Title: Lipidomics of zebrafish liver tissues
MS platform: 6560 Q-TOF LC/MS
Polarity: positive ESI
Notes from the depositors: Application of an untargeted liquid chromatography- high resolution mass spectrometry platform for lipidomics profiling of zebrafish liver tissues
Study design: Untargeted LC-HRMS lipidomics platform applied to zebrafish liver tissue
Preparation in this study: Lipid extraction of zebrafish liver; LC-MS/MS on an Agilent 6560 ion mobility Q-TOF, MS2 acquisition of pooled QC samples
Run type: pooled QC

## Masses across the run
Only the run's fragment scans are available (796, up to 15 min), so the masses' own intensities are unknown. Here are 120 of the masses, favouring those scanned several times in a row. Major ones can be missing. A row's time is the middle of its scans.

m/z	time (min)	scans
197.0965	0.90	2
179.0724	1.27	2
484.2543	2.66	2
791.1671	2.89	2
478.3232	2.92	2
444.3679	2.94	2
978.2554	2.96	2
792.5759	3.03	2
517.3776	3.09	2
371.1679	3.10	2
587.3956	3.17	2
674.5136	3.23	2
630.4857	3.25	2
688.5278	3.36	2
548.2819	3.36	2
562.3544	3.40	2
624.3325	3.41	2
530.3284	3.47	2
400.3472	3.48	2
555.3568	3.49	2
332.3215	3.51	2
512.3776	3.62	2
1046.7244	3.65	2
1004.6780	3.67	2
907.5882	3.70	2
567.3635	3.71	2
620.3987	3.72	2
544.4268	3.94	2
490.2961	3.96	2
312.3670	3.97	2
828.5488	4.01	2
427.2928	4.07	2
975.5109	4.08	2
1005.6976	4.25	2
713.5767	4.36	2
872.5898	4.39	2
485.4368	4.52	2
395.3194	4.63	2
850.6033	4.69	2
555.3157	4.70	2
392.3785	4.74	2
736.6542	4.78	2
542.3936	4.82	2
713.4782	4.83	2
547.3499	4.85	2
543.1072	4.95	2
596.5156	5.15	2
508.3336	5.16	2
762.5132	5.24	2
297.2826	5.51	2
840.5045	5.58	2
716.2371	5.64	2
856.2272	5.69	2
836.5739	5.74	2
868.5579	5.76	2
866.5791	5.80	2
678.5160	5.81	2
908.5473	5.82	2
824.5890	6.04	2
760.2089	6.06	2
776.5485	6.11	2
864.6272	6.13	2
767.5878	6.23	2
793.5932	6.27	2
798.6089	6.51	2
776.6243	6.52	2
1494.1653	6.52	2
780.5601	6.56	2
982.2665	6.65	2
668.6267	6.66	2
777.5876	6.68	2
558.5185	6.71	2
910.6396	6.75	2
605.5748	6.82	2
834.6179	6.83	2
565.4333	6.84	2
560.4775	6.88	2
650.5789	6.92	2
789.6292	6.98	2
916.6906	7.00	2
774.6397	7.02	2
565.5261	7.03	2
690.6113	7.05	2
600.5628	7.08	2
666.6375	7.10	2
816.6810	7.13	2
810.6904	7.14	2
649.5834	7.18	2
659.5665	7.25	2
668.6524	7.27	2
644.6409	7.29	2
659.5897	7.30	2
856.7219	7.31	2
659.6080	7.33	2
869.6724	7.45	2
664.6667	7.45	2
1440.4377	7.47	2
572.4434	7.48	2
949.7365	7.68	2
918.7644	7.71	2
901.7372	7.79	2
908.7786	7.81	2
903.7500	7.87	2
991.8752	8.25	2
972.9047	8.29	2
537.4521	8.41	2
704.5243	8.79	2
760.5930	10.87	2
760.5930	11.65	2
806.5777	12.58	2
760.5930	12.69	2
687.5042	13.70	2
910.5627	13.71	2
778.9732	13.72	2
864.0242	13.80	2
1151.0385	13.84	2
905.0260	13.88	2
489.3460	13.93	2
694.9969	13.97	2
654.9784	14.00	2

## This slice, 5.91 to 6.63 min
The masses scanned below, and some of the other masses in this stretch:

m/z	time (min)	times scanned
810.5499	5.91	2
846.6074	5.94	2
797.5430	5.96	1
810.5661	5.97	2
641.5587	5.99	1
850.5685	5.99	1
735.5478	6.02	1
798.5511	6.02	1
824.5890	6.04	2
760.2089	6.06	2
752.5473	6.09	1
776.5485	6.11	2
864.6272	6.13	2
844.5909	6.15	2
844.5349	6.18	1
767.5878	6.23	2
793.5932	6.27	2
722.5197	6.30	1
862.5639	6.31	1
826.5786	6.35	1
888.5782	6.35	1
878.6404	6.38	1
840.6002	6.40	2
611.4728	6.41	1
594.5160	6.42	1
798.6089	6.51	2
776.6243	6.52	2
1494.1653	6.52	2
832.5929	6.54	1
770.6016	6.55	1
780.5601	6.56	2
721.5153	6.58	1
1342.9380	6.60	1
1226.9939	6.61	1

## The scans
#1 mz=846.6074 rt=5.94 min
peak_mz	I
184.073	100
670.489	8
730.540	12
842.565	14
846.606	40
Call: Best ion formula, uncertain: C49H85NO8P+.
Peak assignments:
  846.606: C49H85NO8P+ precursor
  184.073: C5H15NO4P+

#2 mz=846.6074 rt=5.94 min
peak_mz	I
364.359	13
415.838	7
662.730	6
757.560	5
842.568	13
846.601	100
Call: Best ion formula, uncertain: C49H85NO8P+.

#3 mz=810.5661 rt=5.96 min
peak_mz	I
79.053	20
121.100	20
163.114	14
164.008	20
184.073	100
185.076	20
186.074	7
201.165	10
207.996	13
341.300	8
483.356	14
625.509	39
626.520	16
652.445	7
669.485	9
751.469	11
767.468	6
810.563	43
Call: Fragments with one fitting formula: 121.100 C9H13+, 79.053 C6H7+. No formula scored well. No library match.

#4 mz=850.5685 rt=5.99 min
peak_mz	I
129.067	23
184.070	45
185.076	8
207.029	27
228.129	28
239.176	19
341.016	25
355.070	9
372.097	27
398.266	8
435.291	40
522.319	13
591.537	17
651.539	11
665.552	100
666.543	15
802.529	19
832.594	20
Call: Fragments are those of a phosphatidylserine. Mass fits PS 41:6, C47H80NO10P, as [M+H]+.
Peak assignments:
  522.319: C25H49NO8P+
  435.291: C29H39O3+
  398.266: C18H41NO6P+
  239.176: C11H28O3P+
  207.029: C10H7O5+

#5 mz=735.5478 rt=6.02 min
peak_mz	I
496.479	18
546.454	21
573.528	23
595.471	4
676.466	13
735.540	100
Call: Likely the lipid SM 35:3;O2 (C40H77N2O6P, [M+Na]+). Another ion of the same compound would help confirm this.
Peak assignments:
  735.540: C40H77N2NaO6P+ precursor
  676.466: C37H68NNaO6P+

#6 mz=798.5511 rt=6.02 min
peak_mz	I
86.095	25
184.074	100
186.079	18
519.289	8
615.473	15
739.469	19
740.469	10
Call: Best ion formula, uncertain: C45H78NNaO7P+. Another ion of the same compound would help confirm this.
Peak assignments:
  739.469: C42H69NaO7P+
  519.289: C29H44O6P+

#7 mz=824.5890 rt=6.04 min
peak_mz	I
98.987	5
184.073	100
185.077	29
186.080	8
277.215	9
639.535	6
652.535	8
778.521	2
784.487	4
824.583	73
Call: C46H83NO9P+; most likely C46H82NO9P as [M+H]+. No structure assigned.
Peak assignments:
  824.583: C46H83NO9P+ precursor
  277.215: C18H29O2+
  184.073: C5H15NO4P+

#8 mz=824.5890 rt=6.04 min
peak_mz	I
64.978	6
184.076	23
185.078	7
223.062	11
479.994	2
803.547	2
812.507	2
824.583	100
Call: Best ion formula, uncertain: C46H83NO9P+.
Peak assignments:
  824.583: C46H83NO9P+ precursor
  223.062: C14H9NO2+•
  184.076: C12H10NO+

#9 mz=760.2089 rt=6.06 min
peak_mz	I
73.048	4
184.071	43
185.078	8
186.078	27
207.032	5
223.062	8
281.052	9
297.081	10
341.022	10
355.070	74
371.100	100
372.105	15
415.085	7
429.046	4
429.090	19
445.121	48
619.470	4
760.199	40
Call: Reads as siloxane background ion.

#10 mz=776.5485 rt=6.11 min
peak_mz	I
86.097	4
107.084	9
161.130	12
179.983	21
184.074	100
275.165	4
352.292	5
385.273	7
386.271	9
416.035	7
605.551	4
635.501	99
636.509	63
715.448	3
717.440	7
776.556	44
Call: Best ion formula, uncertain: C41H79NO10P+. A better scan would help confirm this.
Peak assignments:
  636.509: C38H71NO4P+
  635.501: C35H72O7P+
  605.551: C39H73O4+
  386.271: C24H36NO3+
  275.165: C17H23O3+
  184.074: C5H15NO4P+
  107.084: C8H11+
  86.097: C5H12N+

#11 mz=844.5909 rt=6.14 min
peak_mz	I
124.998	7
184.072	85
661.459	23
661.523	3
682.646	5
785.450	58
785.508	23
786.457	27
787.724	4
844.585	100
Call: Ion formula C47H84NNaO8P+; adduct and structure open. Another ion of the same compound would help confirm this.
Peak assignments:
  844.585: C47H84NNaO8P+ precursor
  785.508: C44H75NaO8P+
  682.646: C46H84NO2+

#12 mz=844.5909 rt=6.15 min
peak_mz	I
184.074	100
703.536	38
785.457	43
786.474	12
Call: Best ion formula, uncertain: C49H83NO8P+.
Peak assignments:
  184.074: C5H15NO4P+

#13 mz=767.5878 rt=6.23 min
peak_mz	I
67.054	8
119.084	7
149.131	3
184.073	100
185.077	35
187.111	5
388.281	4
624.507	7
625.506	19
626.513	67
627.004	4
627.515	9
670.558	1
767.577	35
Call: Best ion formula, uncertain: C44H81NO7P+. What was isolated is the M+1 isotope of that ion.

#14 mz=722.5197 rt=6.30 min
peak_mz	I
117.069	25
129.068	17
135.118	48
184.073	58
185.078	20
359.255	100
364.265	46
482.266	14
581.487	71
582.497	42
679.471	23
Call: Ion formula C41H73NO7P+; adduct and structure open. Class: Glycerophospholipids.
Peak assignments:
  679.471: C39H68O7P+
  582.497: C35H69NO3P+
  482.266: C25H41NO6P+
  364.265: C25H34NO+
  184.073: C5H15NO4P+
  117.069: C9H9+

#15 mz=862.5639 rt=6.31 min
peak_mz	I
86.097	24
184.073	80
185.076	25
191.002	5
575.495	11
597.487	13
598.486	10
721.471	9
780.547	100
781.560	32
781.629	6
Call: A weak lead: PS 40:4, C46H82NO10P, [M+Na]+.
Peak assignments:
  780.547: C42H80NNaO8P+
  86.097: C5H12N+

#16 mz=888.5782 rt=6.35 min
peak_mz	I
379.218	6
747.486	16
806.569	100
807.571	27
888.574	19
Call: Best ion formula, uncertain: C48H84NNaO10P+. Another ion of the same compound would help confirm this.

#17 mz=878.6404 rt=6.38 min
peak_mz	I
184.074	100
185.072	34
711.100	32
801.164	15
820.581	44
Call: Best ion formula, uncertain: C50H89NO9P+. A better scan would help confirm this.
Peak assignments:
  820.581: C47H83NO8P+
  184.074: C5H15NO4P+

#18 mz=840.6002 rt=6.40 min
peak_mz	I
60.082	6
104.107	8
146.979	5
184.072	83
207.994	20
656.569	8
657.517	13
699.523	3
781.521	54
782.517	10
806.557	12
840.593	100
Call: Best ion formula, uncertain: C48H84NNaO7P+.
Peak assignments:
  840.593: C48H84NNaO7P+ precursor
  782.517: C45H76NaO7P+•
  104.107: C5H14NO+
  60.082: C3H10N+

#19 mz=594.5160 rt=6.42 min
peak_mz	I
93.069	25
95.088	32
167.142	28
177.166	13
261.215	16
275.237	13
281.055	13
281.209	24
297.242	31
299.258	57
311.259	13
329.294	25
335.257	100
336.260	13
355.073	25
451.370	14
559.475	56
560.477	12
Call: DG 15:0_18:3, C36H64O5, [M+NH4]+; diacylglycerol by its class-specific fragments.
Peak assignments:
  335.257: C21H35O3+
  311.259: C19H35O3+
  299.258: C18H35O3+
  297.242: C18H33O3+
  275.237: C19H31O+
  167.142: C11H19O+

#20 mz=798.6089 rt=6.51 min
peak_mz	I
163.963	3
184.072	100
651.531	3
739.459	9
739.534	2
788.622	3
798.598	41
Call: Best ion formula, uncertain: C45H85NO8P+.
Peak assignments:
  798.598: C45H85NO8P+ precursor
  184.072: C5H15NO4P+

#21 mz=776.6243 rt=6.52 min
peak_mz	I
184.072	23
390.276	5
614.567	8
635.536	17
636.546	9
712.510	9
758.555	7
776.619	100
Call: Level 3: PC 35:0 | C43H86NO8P | [M+H]+.
Peak assignments:
  776.619: C43H87NO8P+ precursor
  635.536: C36H76O6P+
  614.567: C37H76NO5+
  390.276: C20H41NO4P+
  184.072: C5H15NO4P+

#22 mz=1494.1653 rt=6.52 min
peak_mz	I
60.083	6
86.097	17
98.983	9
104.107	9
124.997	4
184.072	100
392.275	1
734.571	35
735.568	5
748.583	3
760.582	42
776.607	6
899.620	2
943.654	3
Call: Fragments with one fitting formula: 104.107 C5H14NO+, 86.097 C5H12N+. No formula scored well. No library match.

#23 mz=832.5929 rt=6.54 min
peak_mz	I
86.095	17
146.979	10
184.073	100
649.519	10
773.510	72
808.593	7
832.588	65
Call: Best ion formula, uncertain: C46H84NNaO8P+.
Peak assignments:
  832.588: C46H84NNaO8P+ precursor
  773.510: C43H75NaO8P+

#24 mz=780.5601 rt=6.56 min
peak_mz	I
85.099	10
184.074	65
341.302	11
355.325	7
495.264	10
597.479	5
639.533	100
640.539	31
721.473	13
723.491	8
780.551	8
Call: Best ion formula, uncertain: C44H79NO8P+. A better scan would help confirm this.
Peak assignments:
  780.551: C44H79NO8P+ precursor
  723.491: C41H72O8P+
  639.533: C42H71O4+
  184.074: C5H15NO4P+

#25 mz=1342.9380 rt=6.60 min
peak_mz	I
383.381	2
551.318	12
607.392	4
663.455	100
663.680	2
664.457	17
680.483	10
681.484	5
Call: Best ion formula, uncertain: C84H130NO8P2+. Another ion of the same compound would help confirm this. Some main peaks are unassigned, so the spectrum may be mixed.

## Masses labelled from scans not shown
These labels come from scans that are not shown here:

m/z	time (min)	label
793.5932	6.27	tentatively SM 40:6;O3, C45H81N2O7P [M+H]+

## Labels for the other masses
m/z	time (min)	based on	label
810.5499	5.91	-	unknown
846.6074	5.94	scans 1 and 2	tentatively C49H85NO8P+
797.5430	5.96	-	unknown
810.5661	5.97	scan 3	unknown
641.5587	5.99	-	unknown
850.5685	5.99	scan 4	PS 41:6, C47H80NO10P [M+H]+
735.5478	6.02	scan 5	likely SM 35:3;O2, C40H77N2O6P [M+Na]+
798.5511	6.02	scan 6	tentatively C45H78NNaO7P+
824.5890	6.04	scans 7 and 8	probably C46H82NO9P [M+H]+
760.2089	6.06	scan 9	probably a siloxane background ion
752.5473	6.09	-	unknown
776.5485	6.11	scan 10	tentatively C41H79NO10P+
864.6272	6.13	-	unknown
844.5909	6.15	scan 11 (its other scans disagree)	probably C47H84NNaO8P+
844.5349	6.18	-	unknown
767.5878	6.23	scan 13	perhaps an isotope peak of C44H81NO7P+
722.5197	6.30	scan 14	C41H73NO7P+
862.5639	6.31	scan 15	tentatively PS 40:4, C46H82NO10P [M+Na]+
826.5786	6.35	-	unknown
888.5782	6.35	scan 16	tentatively C48H84NNaO10P+
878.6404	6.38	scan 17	tentatively C50H89NO9P+
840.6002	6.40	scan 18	tentatively C48H84NNaO7P+
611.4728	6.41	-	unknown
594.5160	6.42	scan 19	DG 15:0_18:3, C36H64O5 [M+NH4]+
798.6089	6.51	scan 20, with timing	tentatively C45H85NO8P+, though it may just be [M+Na]+ of the molecule that gives 776.6243 (PC 35:0)
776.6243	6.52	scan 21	PC 35:0, C43H86NO8P [M+H]+
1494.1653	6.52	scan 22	unknown
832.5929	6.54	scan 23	tentatively C46H84NNaO8P+
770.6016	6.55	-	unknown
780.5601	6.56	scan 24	tentatively C44H79NO8P+
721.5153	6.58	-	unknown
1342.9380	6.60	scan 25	tentatively C84H130NO8P2+ (the spectrum may be mixed)
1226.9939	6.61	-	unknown